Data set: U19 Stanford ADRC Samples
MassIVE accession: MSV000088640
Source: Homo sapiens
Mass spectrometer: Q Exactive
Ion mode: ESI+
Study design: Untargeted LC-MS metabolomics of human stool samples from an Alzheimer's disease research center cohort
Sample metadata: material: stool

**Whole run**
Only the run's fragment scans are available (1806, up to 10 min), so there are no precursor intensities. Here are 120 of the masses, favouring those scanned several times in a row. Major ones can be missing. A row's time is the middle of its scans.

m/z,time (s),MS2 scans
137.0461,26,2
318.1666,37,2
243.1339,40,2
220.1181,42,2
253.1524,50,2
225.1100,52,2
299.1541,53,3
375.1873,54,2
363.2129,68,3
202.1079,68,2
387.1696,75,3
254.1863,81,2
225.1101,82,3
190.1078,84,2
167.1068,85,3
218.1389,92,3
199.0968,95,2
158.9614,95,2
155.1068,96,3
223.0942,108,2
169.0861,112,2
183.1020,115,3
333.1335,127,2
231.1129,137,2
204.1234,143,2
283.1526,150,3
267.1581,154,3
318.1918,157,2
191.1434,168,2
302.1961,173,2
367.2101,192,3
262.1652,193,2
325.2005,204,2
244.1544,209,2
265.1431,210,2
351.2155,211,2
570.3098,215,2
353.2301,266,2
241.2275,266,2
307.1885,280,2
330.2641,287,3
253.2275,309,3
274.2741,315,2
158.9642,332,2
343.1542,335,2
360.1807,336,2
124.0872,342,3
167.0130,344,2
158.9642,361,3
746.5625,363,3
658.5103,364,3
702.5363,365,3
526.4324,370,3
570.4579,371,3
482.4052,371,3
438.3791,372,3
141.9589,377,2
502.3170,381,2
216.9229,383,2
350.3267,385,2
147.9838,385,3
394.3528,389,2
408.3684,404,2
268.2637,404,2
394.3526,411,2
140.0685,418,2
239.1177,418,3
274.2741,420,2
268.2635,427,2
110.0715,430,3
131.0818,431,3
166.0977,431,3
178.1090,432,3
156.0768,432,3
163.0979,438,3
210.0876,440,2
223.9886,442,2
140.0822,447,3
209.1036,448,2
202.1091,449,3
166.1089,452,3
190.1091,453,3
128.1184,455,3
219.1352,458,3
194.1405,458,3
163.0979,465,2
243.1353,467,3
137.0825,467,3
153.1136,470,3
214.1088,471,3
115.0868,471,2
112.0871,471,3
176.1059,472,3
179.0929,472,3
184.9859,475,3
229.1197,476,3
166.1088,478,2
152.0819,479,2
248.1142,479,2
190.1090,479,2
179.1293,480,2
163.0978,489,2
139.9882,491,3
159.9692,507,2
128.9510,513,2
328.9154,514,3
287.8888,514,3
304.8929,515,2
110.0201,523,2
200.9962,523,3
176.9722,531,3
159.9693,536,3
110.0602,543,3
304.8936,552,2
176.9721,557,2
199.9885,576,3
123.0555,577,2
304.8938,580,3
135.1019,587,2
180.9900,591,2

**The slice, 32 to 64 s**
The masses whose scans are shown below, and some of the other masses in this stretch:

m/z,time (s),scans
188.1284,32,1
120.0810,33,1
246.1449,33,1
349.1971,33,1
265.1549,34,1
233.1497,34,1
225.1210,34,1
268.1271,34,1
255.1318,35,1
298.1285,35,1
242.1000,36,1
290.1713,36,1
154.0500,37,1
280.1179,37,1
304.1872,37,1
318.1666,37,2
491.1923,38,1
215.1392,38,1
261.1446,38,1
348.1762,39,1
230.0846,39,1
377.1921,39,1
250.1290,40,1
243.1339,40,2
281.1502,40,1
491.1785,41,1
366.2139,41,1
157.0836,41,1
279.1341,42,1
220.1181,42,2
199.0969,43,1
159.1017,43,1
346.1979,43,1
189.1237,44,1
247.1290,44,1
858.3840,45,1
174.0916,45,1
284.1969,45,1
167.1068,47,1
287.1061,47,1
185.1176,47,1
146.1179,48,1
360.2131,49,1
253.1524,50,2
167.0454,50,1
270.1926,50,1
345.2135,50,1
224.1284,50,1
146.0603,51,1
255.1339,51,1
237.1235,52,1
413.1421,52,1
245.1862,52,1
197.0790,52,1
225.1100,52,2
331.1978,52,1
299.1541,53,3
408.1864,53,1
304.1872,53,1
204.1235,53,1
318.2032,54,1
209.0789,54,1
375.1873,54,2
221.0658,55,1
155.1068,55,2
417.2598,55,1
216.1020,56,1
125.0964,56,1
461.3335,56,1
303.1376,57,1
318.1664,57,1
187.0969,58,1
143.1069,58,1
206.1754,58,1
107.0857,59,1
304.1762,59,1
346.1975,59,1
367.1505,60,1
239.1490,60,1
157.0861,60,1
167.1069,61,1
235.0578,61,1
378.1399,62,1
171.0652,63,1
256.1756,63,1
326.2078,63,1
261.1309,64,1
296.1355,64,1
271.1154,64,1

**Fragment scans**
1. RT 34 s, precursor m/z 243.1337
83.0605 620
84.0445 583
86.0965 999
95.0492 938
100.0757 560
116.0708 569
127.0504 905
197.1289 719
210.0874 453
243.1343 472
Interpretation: Tentative composition C11H19N2O4+. Likely class: Carboxylic acids and derivatives.
Peak formulas, by exact mass:
- 243.1343 C11H19N2O4+ (precursor)
- 197.1289 C10H17N2O2+ loss of CH2O2
- 127.0504 C5H7N2O2+
- 116.0708 C5H10NO2+
- 100.0757 C5H10NO+
- 95.0492 C6H7O+
- 86.0965 C5H12N+
- 84.0445 C4H6NO+
- 83.0605 C4H7N2+

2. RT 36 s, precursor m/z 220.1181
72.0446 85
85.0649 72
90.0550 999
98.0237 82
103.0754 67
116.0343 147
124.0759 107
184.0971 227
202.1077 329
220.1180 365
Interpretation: Neutral formula C9H17NO5 ([M+H]+); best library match pantothenic acid, SMILES CC(C)(CO)C(O)C(=O)NCCC(=O)O. No standard was run, so an isomer is possible. Class: Organic oxygen compounds > Organooxygen compounds.
Peak formulas, by exact mass:
- 220.1180 C9H18NO5+ (precursor)
- 202.1077 C9H16NO4+ loss of H2O
- 184.0971 C9H14NO3+ loss of 2 H2O
- 124.0759 C7H10NO+
- 116.0343 C4H6NO3+ (*C(=O)NCCC(=O)O)
- 103.0754 C5H11O2+ (*C(O)C(C)(C)CO)
- 98.0237 C4H4NO2+
- 90.0550 C3H8NO2+
- 85.0649 C5H9O+
- 72.0446 C3H6NO+

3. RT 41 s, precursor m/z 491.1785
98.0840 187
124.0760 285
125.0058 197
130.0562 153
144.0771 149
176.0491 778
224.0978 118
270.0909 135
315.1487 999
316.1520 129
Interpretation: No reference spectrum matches. Ranked ion formulas (unconfirmed): C23H31N4O4S2+, score 0.17. By mass alone: 144.0771 C5H10N3O2+, 124.0760 C7H10NO+.

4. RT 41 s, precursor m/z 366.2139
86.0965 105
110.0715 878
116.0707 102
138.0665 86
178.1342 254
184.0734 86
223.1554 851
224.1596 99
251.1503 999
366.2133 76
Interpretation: Likely formula C17H27N5O4 ([M+H]+, ion C17H28N5O4+). Likely class: Carboxylic acids and derivatives.
Peak formulas, by exact mass:
- 366.2133 C17H28N5O4+ (precursor)
- 251.1503 C12H19N4O2+
- 223.1554 C11H19N4O+
- 178.1342 C10H16N3+
- 138.0665 C6H8N3O+
- 116.0707 C5H10NO2+
- 110.0715 C5H8N3+
- 86.0965 C5H12N+
Ranked candidates for C17H27N5O4 [M+H]+:
- CC(C)CC(NC(=O)C(N)Cc1cnc[nH]1)C(=O)N1CCCC1C(=O)O, p=44%
- CCC(C)C(NC(=O)C(N)Cc1cnc[nH]1)C(=O)N1CCCC1C(=O)O, p=16%
- other, p=40%

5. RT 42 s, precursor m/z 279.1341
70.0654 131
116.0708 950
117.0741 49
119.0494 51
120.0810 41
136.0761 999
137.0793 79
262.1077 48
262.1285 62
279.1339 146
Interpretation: C14H18N2O4, seen as [M+H]+. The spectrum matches tyrosyl-proline, NC(Cc1ccc(O)cc1)C(=O)N1CCCC1C(=O)O (MSI level 2). Class: Carboxylic acids and derivatives.
Peak formulas, by exact mass:
- 279.1339 C14H19N2O4+ (precursor)
- 262.1077 C14H16NO4+ loss of NH3
- 136.0761 C8H10NO+ tyrosine immonium
- 120.0810 C8H10N+ phenylalanine immonium
- 119.0494 C8H7O+
- 116.0708 C5H10NO2+ (*N1CCCC1C(=O)O)
- 70.0654 C4H8N+ pyrrolinium (proline/pyrrolidine immonium)

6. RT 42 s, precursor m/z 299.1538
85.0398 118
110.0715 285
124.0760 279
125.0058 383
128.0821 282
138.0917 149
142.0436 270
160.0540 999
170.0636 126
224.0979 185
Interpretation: Likely formula C13H22N4O2S ([M+H]+, ion C13H23N4O2S+). Likely class: Organonitrogen compounds.
Peak formulas, by exact mass:
- 224.0979 C11H16N2OS+•
- 170.0636 C8H12NOS+
- 160.0540 C5H10N3OS+
- 142.0436 C5H8N3S+
- 138.0917 C8H12NO+
- 128.0821 C5H10N3O+
- 125.0058 C6H5OS+
- 124.0760 C7H10NO+
- 110.0715 C5H8N3+
- 85.0398 C3H5N2O+

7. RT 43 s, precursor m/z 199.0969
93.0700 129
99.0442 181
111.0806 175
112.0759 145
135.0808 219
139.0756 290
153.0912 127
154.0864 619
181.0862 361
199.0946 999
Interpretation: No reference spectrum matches. No formula scored well. Neutral losses: H2O to 181.0862, CH2O2 to 153.0912, C2H4O2 to 139.0756, CH2O2 + H2O to 135.0808. By mass alone: 154.0864 C8H12NO2+, 153.0912 C9H13O2+, 139.0756 C8H11O2+, 135.0808 C9H11O+, 111.0806 C7H11O+, 99.0442 C5H7O2+, 93.0700 C7H9+.

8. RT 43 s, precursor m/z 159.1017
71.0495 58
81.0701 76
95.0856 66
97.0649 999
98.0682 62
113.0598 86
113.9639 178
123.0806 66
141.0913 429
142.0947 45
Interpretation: Likely formula C8H14O3 ([M+H]+, ion C8H15O3+).
Peak formulas, by exact mass:
- 141.0913 C8H13O2+ loss of H2O
- 123.0806 C8H11O+ loss of 2 H2O
- 113.0598 C6H9O2+ loss of C2H6O
- 97.0649 C6H9O+ loss of C2H6O2
- 95.0856 C7H11+ loss of CH2O2 + H2O
- 81.0701 C6H9+ loss of C2H6O3
- 71.0495 C4H7O+ loss of C4H8O2

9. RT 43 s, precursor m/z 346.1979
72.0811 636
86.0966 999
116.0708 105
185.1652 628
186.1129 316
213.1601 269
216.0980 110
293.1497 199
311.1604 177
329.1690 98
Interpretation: Likely formula C15H27N3O6 ([M+H]+, ion C15H28N3O6+). Likely class: Polypeptides.
Peak formulas, by exact mass:
- 311.1604 C15H23N2O5+ loss of H2O + NH3
- 293.1497 C15H21N2O4+ loss of 2 H2O + NH3
- 216.0980 C8H14N3O4+
- 213.1601 C11H21N2O2+
- 186.1129 C9H16NO3+
- 185.1652 C10H21N2O+
- 116.0708 C5H10NO2+
- 86.0966 C5H12N+
- 72.0811 C4H10N+
Ranked candidates for C15H27N3O6 [M+H]+:
- Val-Leu-Asp, CC(C)CC(NC(=O)C(N)C(C)C)C(=O)NC(CC(=O)O)C(=O)O, p=7%
- Val-Ile-Asp, CCC(C)C(NC(=O)C(N)C(C)C)C(=O)NC(CC(=O)O)C(=O)O, p=4%
- other, p=89%

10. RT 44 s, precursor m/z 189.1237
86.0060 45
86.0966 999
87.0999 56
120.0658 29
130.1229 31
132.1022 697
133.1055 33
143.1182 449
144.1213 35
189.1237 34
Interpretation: Likely formula C8H16N2O3 ([M+H]+, ion C8H17N2O3+). Likely class: Carboxylic acids and derivatives.
Peak formulas, by exact mass:
- 189.1237 C8H17N2O3+ (precursor)
- 143.1182 C7H15N2O+ loss of CH2O2
- 132.1022 C6H14NO2+ loss of C2H3NO
- 86.0966 C5H12N+
Ranked candidates for C8H16N2O3 [M+H]+:
- Gly-Ile, CCC(C)C(NC(=O)CN)C(=O)O, p=15%
- Gly-Leu, CC(C)CC(NC(=O)CN)C(=O)O, p=12%
- other, p=73%

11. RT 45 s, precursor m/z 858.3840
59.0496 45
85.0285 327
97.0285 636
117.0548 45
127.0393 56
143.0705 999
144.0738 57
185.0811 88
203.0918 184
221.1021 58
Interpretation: Tentative composition C33H64NO24+.
Peak formulas, by exact mass:
- 221.1021 C9H17O6+
- 203.0918 C9H15O5+
- 185.0811 C9H13O4+
- 143.0705 C7H11O3+
- 127.0393 C6H7O3+
- 117.0548 C5H9O3+
- 97.0285 C5H5O2+
- 85.0285 C4H5O2+
- 59.0496 C3H7O+

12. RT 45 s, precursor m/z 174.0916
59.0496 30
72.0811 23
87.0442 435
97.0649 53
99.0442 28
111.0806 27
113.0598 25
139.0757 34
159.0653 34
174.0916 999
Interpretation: The ion is C11H12NO+. This scan alone may not settle the call.

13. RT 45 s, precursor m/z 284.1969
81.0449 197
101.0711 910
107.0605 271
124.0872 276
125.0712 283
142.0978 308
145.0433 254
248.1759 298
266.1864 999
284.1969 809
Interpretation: Likely formula C14H25N3O3 ([M+H]+, ion C14H26N3O3+).
Peak formulas, by exact mass:
- 284.1969 C14H26N3O3+ (precursor)
- 266.1864 C14H24N3O2+ loss of H2O
- 248.1759 C14H22N3O+ loss of 2 H2O
- 142.0978 C6H12N3O+
- 125.0712 C6H9N2O+
- 124.0872 C6H10N3+
- 107.0605 C6H7N2+
- 101.0711 C4H9N2O+
- 81.0449 C4H5N2+

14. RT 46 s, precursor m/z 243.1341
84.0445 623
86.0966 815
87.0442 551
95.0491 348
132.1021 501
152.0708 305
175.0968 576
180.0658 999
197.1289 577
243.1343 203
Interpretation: The ion is C11H19N2O4+.
Peak formulas, by exact mass:
- 243.1343 C11H19N2O4+ (precursor)
- 197.1289 C10H17N2O2+ loss of CH2O2
- 180.0658 C9H10NO3+
- 175.0968 C8H15O4+ loss of C3H4N2
- 152.0708 C8H10NO2+ loss of C3H9NO2
- 132.1021 C6H14NO2+
- 95.0491 C6H7O+
- 87.0442 C4H7O2+
- 86.0966 C5H12N+
- 84.0445 C4H6NO+

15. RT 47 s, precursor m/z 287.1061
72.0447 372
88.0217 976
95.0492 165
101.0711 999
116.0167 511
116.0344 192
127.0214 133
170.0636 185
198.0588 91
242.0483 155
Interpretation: Likely formula C12H18N2O4S ([M+H]+, ion C12H19N2O4S+).
Peak formulas, by exact mass:
- 242.0483 C10H12NO4S+ loss of C2H7N
- 198.0588 C9H12NO2S+ loss of C3H7NO2
- 170.0636 C8H12NOS+
- 127.0214 C6H7OS+
- 116.0344 C4H6NO3+
- 116.0167 C4H6NOS+
- 101.0711 C4H9N2O+
- 95.0492 C6H7O+
- 88.0217 C3H6NS+
- 72.0447 C3H6NO+
Ranked candidates for C12H18N2O4S [M+H]+:
- CN(C)Cc1ccc(CSCCNC(=O)C(=O)O)o1 (in silico), p=22%
- other, p=78%

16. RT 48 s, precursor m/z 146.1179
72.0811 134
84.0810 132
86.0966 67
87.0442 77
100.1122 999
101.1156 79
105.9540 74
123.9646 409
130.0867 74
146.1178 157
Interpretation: The ion is C7H16NO2+. Likely class: Carboxylic acids and derivatives.
Peak formulas, by exact mass:
- 146.1178 C7H16NO2+ (precursor)
- 130.0867 C6H12NO2+ loss of CH4
- 100.1122 C6H14N+ loss of CH2O2
- 87.0442 C4H7O2+ loss of C3H9N
- 86.0966 C5H12N+ loss of C2H4O2
- 84.0810 C5H10N+ loss of C2H6O2
- 72.0811 C4H10N+ loss of C3H6O2

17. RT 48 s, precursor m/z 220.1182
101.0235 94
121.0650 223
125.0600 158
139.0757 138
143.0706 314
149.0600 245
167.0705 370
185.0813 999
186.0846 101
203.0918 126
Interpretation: Likely formula C9H14O5 ([M+NH4]+, ion C9H18NO5+).
Peak formulas, by exact mass:
- 203.0918 C9H15O5+ loss of NH3
- 185.0813 C9H13O4+ loss of H2O + NH3
- 167.0705 C9H11O3+ loss of 2 H2O + NH3
- 149.0600 C9H9O2+
- 143.0706 C7H11O3+ loss of C2H7NO2
- 139.0757 C8H11O2+
- 125.0600 C7H9O2+
- 121.0650 C8H9O+
- 101.0235 C4H5O3+
Ranked candidates for C9H14O5 [M+NH4]+:
- 3-hydroxy-4-(6-oxooxan-2-yl)butanoic acid, O=C(O)CC(O)CC1CCCC(=O)O1, p=4%
- 4-oxononanedioic acid, O=C(O)CCCCC(=O)CCC(=O)O, p=4%
- O=C(O)CCC1CCC(CC(=O)O)O1 (in silico), p=3%
- other, p=89%

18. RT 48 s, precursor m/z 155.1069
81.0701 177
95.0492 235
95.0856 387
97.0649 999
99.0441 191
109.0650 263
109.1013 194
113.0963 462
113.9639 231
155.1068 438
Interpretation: The ion is C9H15O2+.
Peak formulas, by exact mass:
- 155.1068 C9H15O2+ (precursor)
- 113.0963 C7H13O+ loss of C2H2O
- 109.1013 C8H13+ loss of CH2O2
- 109.0650 C7H9O+ loss of C2H6O
- 99.0441 C5H7O2+ loss of C4H8
- 97.0649 C6H9O+ loss of C3H6O
- 95.0856 C7H11+ loss of C2H4O2
- 95.0492 C6H7O+ loss of C3H8O
- 81.0701 C6H9+ loss of C3H6O2

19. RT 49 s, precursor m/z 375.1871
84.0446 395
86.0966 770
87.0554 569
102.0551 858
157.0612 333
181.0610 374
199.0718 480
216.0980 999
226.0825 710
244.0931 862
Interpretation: [M+H]+ of C15H26N4O7; a weak lead is Asn-Glu-Ile, CCC(C)C(NC(=O)C(CCC(=O)O)NC(=O)C(N)CC(N)=O)C(=O)O or something close to it.
Peak formulas, by exact mass:
- 244.0931 C9H14N3O5+
- 226.0825 C9H12N3O4+
- 216.0980 C8H14N3O4+
- 199.0718 C8H11N2O4+
- 181.0610 C8H9N2O3+
- 157.0612 C6H9N2O3+
- 102.0551 C4H8NO2+
- 87.0554 C3H7N2O+
- 86.0966 C5H12N+
- 84.0446 C4H6NO+
Ranked candidates for C15H26N4O7 [M+H]+:
- Asn-Glu-Ile, CCC(C)C(NC(=O)C(CCC(=O)O)NC(=O)C(N)CC(N)=O)C(=O)O, p=34%
- Asn-Glu-Leu, CC(C)CC(NC(=O)C(CCC(=O)O)NC(=O)C(N)CC(N)=O)C(=O)O, p=3%
- other, p=63%

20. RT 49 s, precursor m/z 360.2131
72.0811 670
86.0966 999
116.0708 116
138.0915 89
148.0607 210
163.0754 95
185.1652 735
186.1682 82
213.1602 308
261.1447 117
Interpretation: Likely formula C16H29N3O6 ([M+H]+, ion C16H30N3O6+). Likely class: Polypeptides.
Peak formulas, by exact mass:
- 261.1447 C11H21N2O5+ loss of C5H9NO
- 213.1602 C11H21N2O2+
- 185.1652 C10H21N2O+
- 163.0754 C10H11O2+
- 148.0607 C5H10NO4+
- 138.0915 C8H12NO+
- 116.0708 C5H10NO2+
- 86.0966 C5H12N+
- 72.0811 C4H10N+
Ranked candidates for C16H29N3O6 [M+H]+:
- Ile-Val-Glu, CCC(C)C(N)C(=O)NC(C(=O)NC(CCC(=O)O)C(=O)O)C(C)C, p=48%
- Leu-Val-Glu, CC(C)CC(N)C(=O)NC(C(=O)NC(CCC(=O)O)C(=O)O)C(C)C, p=6%
- Val-Ile-Glu, CCC(C)C(NC(=O)C(N)C(C)C)C(=O)NC(CCC(=O)O)C(=O)O, p=4%
- other, p=42%

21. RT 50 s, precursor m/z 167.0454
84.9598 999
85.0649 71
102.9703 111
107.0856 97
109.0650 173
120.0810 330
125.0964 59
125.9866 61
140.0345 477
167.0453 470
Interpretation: Likely formula C7H6N2O3 ([M+H]+, ion C7H7N2O3+). Some main peaks are unassigned, so the spectrum may be mixed.

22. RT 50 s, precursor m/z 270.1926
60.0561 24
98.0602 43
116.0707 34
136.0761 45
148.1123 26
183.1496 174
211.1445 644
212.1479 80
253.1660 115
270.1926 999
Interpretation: [M+H]+ of C12H23N5O2; a weak lead is cyclo(L-Leu-Arg), CC(C)CC1NC(=O)C(CCCNC(=N)N)NC1=O or something close to it. Likely class: Carboxylic acids and derivatives.
Peak formulas, by exact mass:
- 270.1926 C12H24N5O2+ (precursor)
- 253.1660 C12H21N4O2+ loss of NH3
- 211.1445 C11H19N2O2+ loss of CH5N3
- 183.1496 C10H19N2O+ loss of C2H5N3O
- 136.0761 C8H10NO+
- 116.0707 C5H10NO2+
- 98.0602 C5H8NO+
Ranked candidates for C12H23N5O2 [M+H]+:
- cyclo(L-Leu-Arg), CC(C)CC1NC(=O)C(CCCNC(=N)N)NC1=O, p=36%
- CCC(C)C1NC(=O)C(CCCNC(=N)N)NC1=O (in silico), p=8%
- other, p=56%

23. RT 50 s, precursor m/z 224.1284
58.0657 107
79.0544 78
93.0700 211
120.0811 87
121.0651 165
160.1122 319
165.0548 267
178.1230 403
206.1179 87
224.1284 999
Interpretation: The ion is C12H18NO3+. Likely class: Carboxylic acids and derivatives.
Peak formulas, by exact mass:
- 224.1284 C12H18NO3+ (precursor)
- 206.1179 C12H16NO2+ loss of H2O
- 178.1230 C11H16NO+ loss of CH2O2
- 165.0548 C9H9O3+ loss of C3H9N
- 160.1122 C11H14N+ loss of CH2O2 + H2O
- 121.0651 C8H9O+
- 120.0811 C8H10N+
- 93.0700 C7H9+
- 79.0544 C6H7+
- 58.0657 C3H8N+

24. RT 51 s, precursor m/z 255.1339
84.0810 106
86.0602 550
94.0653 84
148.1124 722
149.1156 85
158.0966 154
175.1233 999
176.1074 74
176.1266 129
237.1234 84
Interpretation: Tentatively pyrraline, NC(CCCCn1c(C=O)ccc1CO)C(=O)O (C12H18N2O4, [M+H]+). Likely class: Carboxylic acids and derivatives.
Peak formulas, by exact mass:
- 237.1234 C12H17N2O3+ loss of H2O
- 176.1074 C11H14NO+ loss of CH5NO3
- 175.1233 C11H15N2+ loss of CH4O4
- 158.0966 C11H12N+
- 148.1124 C10H14N+
- 94.0653 C6H8N+
- 86.0602 C4H8NO+
- 84.0810 C5H10N+
Ranked candidates for C12H18N2O4 [M+H]+:
- pyrraline, NC(CCCCn1c(C=O)ccc1CO)C(=O)O, p=68%
- NC(CCCCc1cc(CO)[nH]c1C=O)C(=O)O, p=4%
- other, p=28%

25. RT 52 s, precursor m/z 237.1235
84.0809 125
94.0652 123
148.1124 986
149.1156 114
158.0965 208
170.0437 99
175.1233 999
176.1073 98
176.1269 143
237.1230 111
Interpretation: Appears at about the same time as scan 24, and the two masses fit one molecule, C12H18N2O4, as [M+H]+ there and [M+H-H2O]+ here. The ion is then C12H17N2O3+.
Peak formulas, by exact mass:
- 237.1230 C12H17N2O3+ (precursor)
- 176.1073 C11H14NO+ loss of CH3NO2
- 175.1233 C11H15N2+ loss of CH2O3
- 158.0965 C11H12N+ loss of CH5NO3
- 148.1124 C10H14N+ loss of C2H3NO3
- 94.0652 C6H8N+
- 84.0809 C5H10N+
Ranked candidates for C12H18N2O4 [M+H-H2O]+:
- pyrraline, NC(CCCCn1c(C=O)ccc1CO)C(=O)O, p=25%
- other, p=75%

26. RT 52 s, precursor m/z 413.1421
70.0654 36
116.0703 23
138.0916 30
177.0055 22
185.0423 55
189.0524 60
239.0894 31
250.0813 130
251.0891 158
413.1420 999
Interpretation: Appears at about the same time as scan 19, and the two masses fit one molecule, C15H26N4O7, as [M+H]+ there and [M+K]+ here. From this scan alone: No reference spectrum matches. No formula scored well. Neutral losses: C6H10O5 to 251.0891. By mass alone: 138.0916 C8H12NO+, 116.0703 C5H10NO2+, 70.0654 C4H8N+. Possible markers: 70.0654 (proline immonium).

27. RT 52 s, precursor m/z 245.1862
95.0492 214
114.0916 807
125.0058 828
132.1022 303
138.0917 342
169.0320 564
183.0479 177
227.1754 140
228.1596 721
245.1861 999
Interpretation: Likely formula C12H24N2O3 ([M+H]+, ion C12H25N2O3+).
Peak formulas, by exact mass:
- 245.1861 C12H25N2O3+ (precursor)
- 228.1596 C12H22NO3+ loss of NH3
- 227.1754 C12H23N2O2+ loss of H2O
- 132.1022 C6H14NO2+
- 114.0916 C6H12NO+
- 95.0492 C6H7O+
Ranked candidates for C12H24N2O3 [M+H]+:
- N-(6-aminohexanoyl)-6-aminohexanoic acid, NCCCCCC(=O)NCCCCCC(=O)O, p=21%
- 5-[(5-amino-2-methylpentanoyl)amino]-2-methylpentanoic acid, CC(CCCNC(=O)C(C)CCCN)C(=O)O, p=4%
- other, p=75%

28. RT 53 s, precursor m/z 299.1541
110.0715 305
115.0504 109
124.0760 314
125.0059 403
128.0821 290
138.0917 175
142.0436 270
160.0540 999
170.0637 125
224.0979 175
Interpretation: Likely formula C13H22N4O2S ([M+H]+, ion C13H23N4O2S+). Likely class: Organonitrogen compounds.
Peak formulas, by exact mass:
- 224.0979 C11H16N2OS+•
- 170.0637 C8H12NOS+
- 160.0540 C5H10N3OS+
- 142.0436 C5H8N3S+
- 138.0917 C8H12NO+
- 128.0821 C5H10N3O+
- 125.0059 C6H5OS+
- 124.0760 C7H10NO+
- 115.0504 C4H7N2O2+
- 110.0715 C5H8N3+

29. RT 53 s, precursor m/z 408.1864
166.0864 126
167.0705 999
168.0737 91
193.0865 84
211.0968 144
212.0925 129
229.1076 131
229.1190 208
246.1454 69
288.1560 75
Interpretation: [M+NH4]+ of C17H26O10; a weak lead is COc1cc(CC(O)CO)cc(OC)c1OC1OC(CO)C(O)C(O)C1O or something close to it. Another ion of the same compound would help confirm this.
Peak formulas, by exact mass:
- 229.1076 C11H17O5+
- 212.0925 C10H14NO4+
- 211.0968 C11H15O4+
- 193.0865 C11H13O3+
- 167.0705 C9H11O3+
- 166.0864 C9H12NO2+

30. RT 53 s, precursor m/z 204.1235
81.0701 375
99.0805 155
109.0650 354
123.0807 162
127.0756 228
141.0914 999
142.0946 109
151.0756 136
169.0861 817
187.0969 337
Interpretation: Likely formula C9H14O4 ([M+NH4]+, ion C9H18NO4+).
Peak formulas, by exact mass:
- 187.0969 C9H15O4+ loss of NH3
- 169.0861 C9H13O3+ loss of H2O + NH3
- 151.0756 C9H11O2+ loss of 2 H2O + NH3
- 141.0914 C8H13O2+ loss of CH5NO2
- 127.0756 C7H11O2+ loss of C2H7NO2
- 123.0807 C8H11O+
- 109.0650 C7H9O+
- 99.0805 C6H11O+
- 81.0701 C6H9+

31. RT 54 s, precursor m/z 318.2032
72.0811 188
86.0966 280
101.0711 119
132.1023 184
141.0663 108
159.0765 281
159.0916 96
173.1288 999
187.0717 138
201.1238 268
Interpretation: Likely formula C14H27N3O5 ([M+H]+, ion C14H28N3O5+). Likely class: Polypeptides.
Peak formulas, by exact mass:
- 201.1238 C9H17N2O3+
- 187.0717 C7H11N2O4+
- 173.1288 C8H17N2O2+
- 159.0916 C10H11N2+
- 159.0765 C6H11N2O3+
- 141.0663 C6H9N2O2+
- 132.1023 C6H14NO2+
- 101.0711 C4H9N2O+
- 86.0966 C5H12N+
- 72.0811 C4H10N+
Ranked candidates for C14H27N3O5 [M+H]+:
- Thr-Val-Val, CC(C)C(NC(=O)C(NC(=O)C(N)C(C)O)C(C)C)C(=O)O, p=16%
- Ser-Leu-Val, CC(C)CC(NC(=O)C(N)CO)C(=O)NC(C(=O)O)C(C)C, p=3%
- other, p=81%

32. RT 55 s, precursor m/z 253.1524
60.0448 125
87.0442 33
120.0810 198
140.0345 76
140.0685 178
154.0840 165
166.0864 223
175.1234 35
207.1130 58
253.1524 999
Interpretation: Likely formula C11H22N2O3 ([M+Na]+, ion C11H22N2NaO3+). Likely class: Carboxylic acids and derivatives.
Peak formulas, by exact mass:
- 253.1524 C11H22N2NaO3+ (precursor)
- 175.1234 C11H15N2+
- 166.0864 C9H12NO2+
- 154.0840 C6H13NNaO2+ loss of C5H9NO
- 140.0685 C5H11NNaO2+
- 120.0810 C8H10N+
- 87.0442 C4H7O2+
- 60.0448 C2H6NO+
Ranked candidates for C11H22N2O3 [M+Na]+:
- ValylIsoleucine, CCC(C)C(NC(=O)C(N)C(C)C)C(=O)O, p=5%
- Valylleucine, CC(C)CC(NC(=O)C(N)C(C)C)C(=O)O, p=4%
- H-Ile-Val-OH, CCC(C)C(N)C(=O)NC(C(=O)O)C(C)C, p=3%
- Leucylvaline, CC(C)CC(N)C(=O)NC(C(=O)O)C(C)C, p=3%
- other, p=85%

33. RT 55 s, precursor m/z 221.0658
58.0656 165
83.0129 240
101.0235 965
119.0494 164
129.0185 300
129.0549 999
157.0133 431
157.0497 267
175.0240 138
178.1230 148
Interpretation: Likely formula C8H12O7 ([M+H]+, ion C8H13O7+).
Peak formulas, by exact mass:
- 175.0240 C6H7O6+ loss of C2H6O
- 157.0497 C7H9O4+ loss of CH2O2 + H2O
- 157.0133 C6H5O5+
- 129.0549 C6H9O3+ loss of C2H4O4
- 129.0185 C5H5O4+ loss of C3H8O3
- 101.0235 C4H5O3+
- 83.0129 C4H3O2+
Ranked candidates for C8H12O7 [M+H]+:
- 2-(2-ethoxy-1-hydroxy-2-oxoethyl)butanedioic acid, CCOC(=O)C(O)C(CC(=O)O)C(=O)O, p=17%
- 2-(2-ethoxy-2-oxoethyl)-3-hydroxybutanedioic acid, CCOC(=O)CC(C(=O)O)C(O)C(=O)O, p=14%
- 2-(2-ethoxy-2-oxoethyl)-2-hydroxybutanedioic acid, CCOC(=O)CC(O)(CC(=O)O)C(=O)O, p=4%
- 2-ethoxycarbonyl-2-(1-hydroxyethyl)propanedioic acid, CCOC(=O)C(C(=O)O)(C(=O)O)C(C)O, p=4%
- other, p=61%

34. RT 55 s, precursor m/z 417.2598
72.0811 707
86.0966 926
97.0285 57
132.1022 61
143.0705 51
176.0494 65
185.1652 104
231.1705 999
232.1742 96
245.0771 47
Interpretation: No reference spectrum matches. Ranked ion formulas (unconfirmed): C20H37N2O7+, score 0.61. Under C20H37N2O7+: peaks explained: 245.0771 C9H13N2O6+, 231.1705 C11H23N2O3+, 185.1652 C10H21N2O+, 143.0705 C7H11O3+, 132.1022 C6H14NO2+, 97.0285 C5H5O2+, 86.0966 C5H12N+, 72.0811 C4H10N+.

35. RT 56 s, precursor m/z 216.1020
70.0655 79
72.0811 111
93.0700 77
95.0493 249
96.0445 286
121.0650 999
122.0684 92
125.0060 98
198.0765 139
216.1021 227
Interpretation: Tentative composition C13H14NO2+.
Peak formulas, by exact mass:
- 216.1021 C13H14NO2+ (precursor)
- 121.0650 C8H9O+ loss of C5H5NO
- 96.0445 C5H6NO+
- 95.0493 C6H7O+
- 93.0700 C7H9+
- 70.0655 C4H8N+

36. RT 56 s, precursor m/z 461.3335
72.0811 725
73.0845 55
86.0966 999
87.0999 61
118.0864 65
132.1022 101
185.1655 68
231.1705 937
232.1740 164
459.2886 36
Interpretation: The ion is C22H45N4O6+. Likely class: Carboxylic acids and derivatives.
Peak formulas, by exact mass:
- 231.1705 C11H23N2O3+
- 185.1655 C10H21N2O+
- 132.1022 C6H14NO2+
- 118.0864 C5H12NO2+
- 86.0966 C5H12N+
- 72.0811 C4H10N+

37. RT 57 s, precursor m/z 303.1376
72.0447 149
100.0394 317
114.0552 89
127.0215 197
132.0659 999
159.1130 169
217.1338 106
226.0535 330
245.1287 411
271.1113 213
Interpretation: Tentative composition C13H23N2O4S+.
Peak formulas, by exact mass:
- 271.1113 C12H19N2O3S+ loss of CH4O
- 226.0535 C10H12NO3S+
- 217.1338 C13H17N2O+
- 159.1130 C7H15N2O2+
- 132.0659 C5H10NO3+
- 127.0215 C6H7OS+
- 114.0552 C5H8NO2+
- 100.0394 C4H6NO2+
- 72.0447 C3H6NO+

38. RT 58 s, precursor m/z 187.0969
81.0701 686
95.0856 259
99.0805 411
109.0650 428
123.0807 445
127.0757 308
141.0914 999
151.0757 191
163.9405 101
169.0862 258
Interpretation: Elutes with scan 30, and the two masses fit one molecule, C9H14O4, as [M+NH4]+ there and [M+H]+ here. That would make the ion C9H15O4+.
Peak formulas, by exact mass:
- 169.0862 C9H13O3+ loss of H2O
- 151.0757 C9H11O2+ loss of 2 H2O
- 141.0914 C8H13O2+ loss of CH2O2
- 127.0757 C7H11O2+ loss of C2H4O2
- 123.0807 C8H11O+ loss of CH2O2 + H2O
- 109.0650 C7H9O+ loss of C2H6O3
- 99.0805 C6H11O+ loss of C3H4O3
- 95.0856 C7H11+ loss of C2H4O4
- 81.0701 C6H9+

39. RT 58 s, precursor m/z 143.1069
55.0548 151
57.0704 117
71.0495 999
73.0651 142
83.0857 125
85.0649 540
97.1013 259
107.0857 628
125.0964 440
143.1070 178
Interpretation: The ion is C8H15O2+.
Peak formulas, by exact mass:
- 143.1070 C8H15O2+ (precursor)
- 125.0964 C8H13O+ loss of H2O
- 107.0857 C8H11+ loss of 2 H2O
- 97.1013 C7H13+ loss of CH2O2
- 85.0649 C5H9O+ loss of C3H6O
- 83.0857 C6H11+ loss of C2H4O2
- 73.0651 C4H9O+ loss of C4H6O
- 71.0495 C4H7O+ loss of C4H8O
- 57.0704 C4H9+ loss of C4H6O2
- 55.0548 C4H7+ loss of C4H8O2

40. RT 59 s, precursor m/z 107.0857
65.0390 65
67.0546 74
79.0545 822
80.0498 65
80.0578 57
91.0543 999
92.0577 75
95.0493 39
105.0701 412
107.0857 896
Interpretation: The ion is C8H11+. Possibly formed in the source.
Peak formulas, by exact mass:
- 107.0857 C8H11+ (precursor)
- 91.0543 C7H7+ loss of CH4
- 79.0545 C6H7+ loss of C2H4
- 67.0546 C5H7+ loss of C3H4
- 65.0390 C5H5+ loss of C3H6

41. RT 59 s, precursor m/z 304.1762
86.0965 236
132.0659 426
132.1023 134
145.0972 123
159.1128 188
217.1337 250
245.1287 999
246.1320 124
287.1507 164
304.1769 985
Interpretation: [M+H]+ of C15H21N5O2; a weak lead is N=C(N)NCCCC1NC(=O)C(Cc2ccccc2)NC1=O or something close to it. This scan alone may not settle the call.
Peak formulas, by exact mass:
- 304.1769 C15H22N5O2+ (precursor)
- 287.1507 C15H19N4O2+ loss of NH3
- 245.1287 C14H17N2O2+ loss of CH5N3
- 217.1337 C13H17N2O+ loss of C2H5N3O
- 159.1128 C7H15N2O2+
- 145.0972 C6H13N2O2+
- 132.1023 C6H14NO2+
- 86.0965 C5H12N+

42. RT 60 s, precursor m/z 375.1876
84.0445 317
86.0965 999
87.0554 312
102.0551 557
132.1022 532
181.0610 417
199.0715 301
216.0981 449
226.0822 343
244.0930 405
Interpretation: Likely formula C15H26N4O7 ([M+H]+, ion C15H27N4O7+).
Peak formulas, by exact mass:
- 244.0930 C9H14N3O5+
- 226.0822 C9H12N3O4+
- 216.0981 C8H14N3O4+
- 199.0715 C8H11N2O4+
- 181.0610 C8H9N2O3+
- 132.1022 C6H14NO2+
- 102.0551 C4H8NO2+
- 87.0554 C3H7N2O+
- 86.0965 C5H12N+
- 84.0445 C4H6NO+
Ranked candidates for C15H26N4O7 [M+H]+:
- Asn-Glu-Ile, CCC(C)C(NC(=O)C(CCC(=O)O)NC(=O)C(N)CC(N)=O)C(=O)O, p=9%
- Asn-Glu-Leu, CC(C)CC(NC(=O)C(CCC(=O)O)NC(=O)C(N)CC(N)=O)C(=O)O, p=6%
- other, p=85%

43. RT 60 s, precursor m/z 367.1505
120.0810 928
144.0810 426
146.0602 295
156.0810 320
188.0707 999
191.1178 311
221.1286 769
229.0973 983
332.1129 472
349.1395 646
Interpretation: Likely formula C17H22N2O7 ([M+H]+, ion C17H23N2O7+).
Peak formulas, by exact mass:
- 349.1395 C17H21N2O6+ loss of H2O
- 332.1129 C17H18NO6+ loss of H2O + NH3
- 229.0973 C13H13N2O2+
- 221.1286 C12H17N2O2+
- 191.1178 C11H15N2O+
- 188.0707 C11H10NO2+
- 156.0810 C11H10N+
- 146.0602 C9H8NO+
- 144.0810 C10H10N+
- 120.0810 C8H10N+
Ranked candidates for C17H22N2O7 [M+H]+:
- 1-beta-D-Glucopyranosyl-L-tryptophan, NC(Cc1cn(C2OC(CO)C(O)C(O)C2O)c2ccccc12)C(=O)O, p=9%
- Tryptophan 2-C-mannoside, NC(Cc1c(C2OC(CO)C(O)C(O)C2O)[nH]c2ccccc12)C(=O)O, p=6%
- other, p=85%

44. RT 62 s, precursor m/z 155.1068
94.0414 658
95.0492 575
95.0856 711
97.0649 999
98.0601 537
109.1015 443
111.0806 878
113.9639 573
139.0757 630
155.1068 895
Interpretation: Likely formula C9H14O2 ([M+H]+, ion C9H15O2+).
Peak formulas, by exact mass:
- 155.1068 C9H15O2+ (precursor)
- 139.0757 C8H11O2+ loss of CH4
- 111.0806 C7H11O+ loss of C2H4O
- 109.1015 C8H13+ loss of CH2O2
- 97.0649 C6H9O+ loss of C3H6O
- 95.0856 C7H11+ loss of C2H4O2
- 95.0492 C6H7O+ loss of C3H8O
- 94.0414 C6H6O+•
Ranked candidates for C9H14O2 [M+H]+:
- 4-methyloct-3-ene-2,7-dione, CC(=O)C=C(C)CCC(C)=O, p=6%
- 3-methyloct-3-ene-2,7-dione, CC(=O)CCC=C(C)C(C)=O, p=6%
- other, p=88%

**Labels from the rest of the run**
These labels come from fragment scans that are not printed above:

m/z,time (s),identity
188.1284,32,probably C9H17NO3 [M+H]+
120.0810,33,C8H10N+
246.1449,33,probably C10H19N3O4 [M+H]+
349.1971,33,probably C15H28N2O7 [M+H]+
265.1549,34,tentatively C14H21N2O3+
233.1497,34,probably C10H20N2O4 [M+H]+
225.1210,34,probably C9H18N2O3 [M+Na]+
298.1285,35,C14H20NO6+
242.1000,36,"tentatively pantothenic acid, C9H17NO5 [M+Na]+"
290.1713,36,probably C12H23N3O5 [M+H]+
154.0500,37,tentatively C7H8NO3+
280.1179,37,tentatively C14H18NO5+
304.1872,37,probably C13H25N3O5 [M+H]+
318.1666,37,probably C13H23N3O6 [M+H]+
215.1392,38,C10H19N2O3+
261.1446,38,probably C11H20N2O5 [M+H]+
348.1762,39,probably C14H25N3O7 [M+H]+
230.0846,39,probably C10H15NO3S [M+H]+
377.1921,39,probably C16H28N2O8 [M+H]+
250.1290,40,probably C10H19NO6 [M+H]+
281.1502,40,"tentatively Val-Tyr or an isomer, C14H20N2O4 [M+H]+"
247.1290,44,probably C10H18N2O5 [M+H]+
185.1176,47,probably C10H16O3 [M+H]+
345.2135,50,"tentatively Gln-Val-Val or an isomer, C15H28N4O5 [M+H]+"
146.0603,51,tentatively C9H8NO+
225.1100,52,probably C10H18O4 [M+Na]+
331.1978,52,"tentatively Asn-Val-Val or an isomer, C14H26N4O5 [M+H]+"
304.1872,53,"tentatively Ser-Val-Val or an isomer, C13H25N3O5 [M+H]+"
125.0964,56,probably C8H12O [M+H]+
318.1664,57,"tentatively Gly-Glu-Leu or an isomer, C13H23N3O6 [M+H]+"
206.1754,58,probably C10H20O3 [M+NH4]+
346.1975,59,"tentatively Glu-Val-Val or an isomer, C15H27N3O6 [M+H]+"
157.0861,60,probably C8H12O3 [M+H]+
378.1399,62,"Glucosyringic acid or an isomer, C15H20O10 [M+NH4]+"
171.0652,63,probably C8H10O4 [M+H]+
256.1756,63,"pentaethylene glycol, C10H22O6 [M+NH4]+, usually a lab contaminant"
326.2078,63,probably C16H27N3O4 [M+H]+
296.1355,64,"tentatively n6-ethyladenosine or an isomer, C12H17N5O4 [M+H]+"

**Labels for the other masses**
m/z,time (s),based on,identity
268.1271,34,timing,probably [M+Na]+ of the molecule that gives 246.1449 (C10H19N3O4)
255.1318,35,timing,probably [M+Na]+ of the molecule that gives 233.1497 (C10H20N2O4)
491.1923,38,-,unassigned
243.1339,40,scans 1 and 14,tentatively C11H19N2O4+
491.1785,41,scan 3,unassigned
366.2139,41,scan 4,probably C17H27N5O4 [M+H]+
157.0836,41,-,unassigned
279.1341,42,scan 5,"putatively tyrosyl-proline, C14H18N2O4 [M+H]+"
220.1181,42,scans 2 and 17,"putatively pantothenic acid, C9H17NO5 [M+H]+"
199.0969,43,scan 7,unassigned
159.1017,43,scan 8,probably C8H14O3 [M+H]+
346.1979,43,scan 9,probably C15H27N3O6 [M+H]+
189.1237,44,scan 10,probably C8H16N2O3 [M+H]+
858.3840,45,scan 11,tentatively C33H64NO24+
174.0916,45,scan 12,probably C11H12NO+
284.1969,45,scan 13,probably C14H25N3O3 [M+H]+
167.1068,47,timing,probably [M+H-H2O]+ of the molecule that gives 185.1176 (C10H16O3)
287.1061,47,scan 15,probably C12H18N2O4S [M+H]+
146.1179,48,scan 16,C7H16NO2+
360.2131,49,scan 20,probably C16H29N3O6 [M+H]+
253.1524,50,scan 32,probably C11H22N2O3 [M+Na]+
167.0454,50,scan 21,probably C7H6N2O3 [M+H]+ (the spectrum may be mixed)
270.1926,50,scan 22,"tentatively cyclo(L-Leu-Arg) or an isomer, C12H23N5O2 [M+H]+"
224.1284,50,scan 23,C12H18NO3+
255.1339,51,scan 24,"tentatively pyrraline, C12H18N2O4 [M+H]+"
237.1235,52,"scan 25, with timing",probably [M+H-H2O]+ of the molecule that gives 255.1339 (tentatively pyrraline)
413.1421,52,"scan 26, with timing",probably [M+K]+ of the molecule that gives 375.1873 (tentatively Asn-Glu-Ile or an isomer)
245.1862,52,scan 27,probably C12H24N2O3 [M+H]+
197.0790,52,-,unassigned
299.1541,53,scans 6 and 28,probably C13H22N4O2S [M+H]+
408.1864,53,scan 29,"tentatively COc1cc(CC(O)CO)cc(OC)c1OC1OC(CO)C(O)C(O)C1O or an isomer, C17H26O10 [M+NH4]+"
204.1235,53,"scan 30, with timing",probably [M+NH4]+ of the molecule that gives 187.0969 (C9H14O4)
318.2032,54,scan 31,probably C14H27N3O5 [M+H]+
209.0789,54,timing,probably [M+Na]+ of the molecule that gives 187.0969 (C9H14O4)
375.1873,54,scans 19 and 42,"tentatively Asn-Glu-Ile or an isomer, C15H26N4O7 [M+H]+"
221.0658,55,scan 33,probably C8H12O7 [M+H]+
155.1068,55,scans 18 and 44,probably C9H14O2 [M+H]+
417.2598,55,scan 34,unassigned
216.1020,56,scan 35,tentatively C13H14NO2+
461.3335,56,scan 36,C22H45N4O6+
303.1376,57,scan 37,tentatively C13H23N2O4S+
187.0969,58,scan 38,probably C9H14O4 [M+H]+
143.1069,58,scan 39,C8H15O2+
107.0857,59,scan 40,C8H11+
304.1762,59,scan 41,"tentatively N=C(N)NCCCC1NC(=O)C(Cc2ccccc2)NC1=O or an isomer, C15H21N5O2 [M+H]+"
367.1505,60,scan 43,probably C17H22N2O7 [M+H]+
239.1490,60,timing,"probably [M+H]+ of the molecule that gives 256.1756 (pentaethylene glycol), usually a lab contaminant"
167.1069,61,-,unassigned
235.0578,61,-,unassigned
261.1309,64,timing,"probably [M+Na]+ of the molecule that gives 256.1756 (pentaethylene glycol), usually a lab contaminant"
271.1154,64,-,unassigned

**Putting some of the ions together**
- At 33 s, 2 masses probably come from one molecule, C10H19N3O4: 246.1449 [M+H]+ and 268.1271 [M+Na]+.
- At 34 s, 2 masses probably come from one molecule, C10H20N2O4: 233.1497 [M+H]+ and 255.1318 [M+Na]+.
- At 47 s, 2 masses probably come from one molecule, C10H16O3: 185.1176 [M+H]+ and 167.1068 [M+H-H2O]+.
- At 51 s, 2 masses probably come from one molecule, tentatively pyrraline (C12H18N2O4): 255.1339 [M+H]+ and 237.1235 [M+H-H2O]+.
- At 54 s, 2 masses probably come from one molecule, tentatively Asn-Glu-Ile or an isomer (C15H26N4O7): 375.1873 [M+H]+ and 413.1421 [M+K]+.
- At 58 s, 3 masses probably come from one molecule, C9H14O4: 187.0969 [M+H]+, 209.0789 [M+Na]+ and 204.1235 [M+NH4]+.
- At 63 s, 3 masses probably come from one molecule, pentaethylene glycol (C10H22O6), usually a lab contaminant: 256.1756 [M+NH4]+, 239.1490 [M+H]+ and 261.1309 [M+Na]+.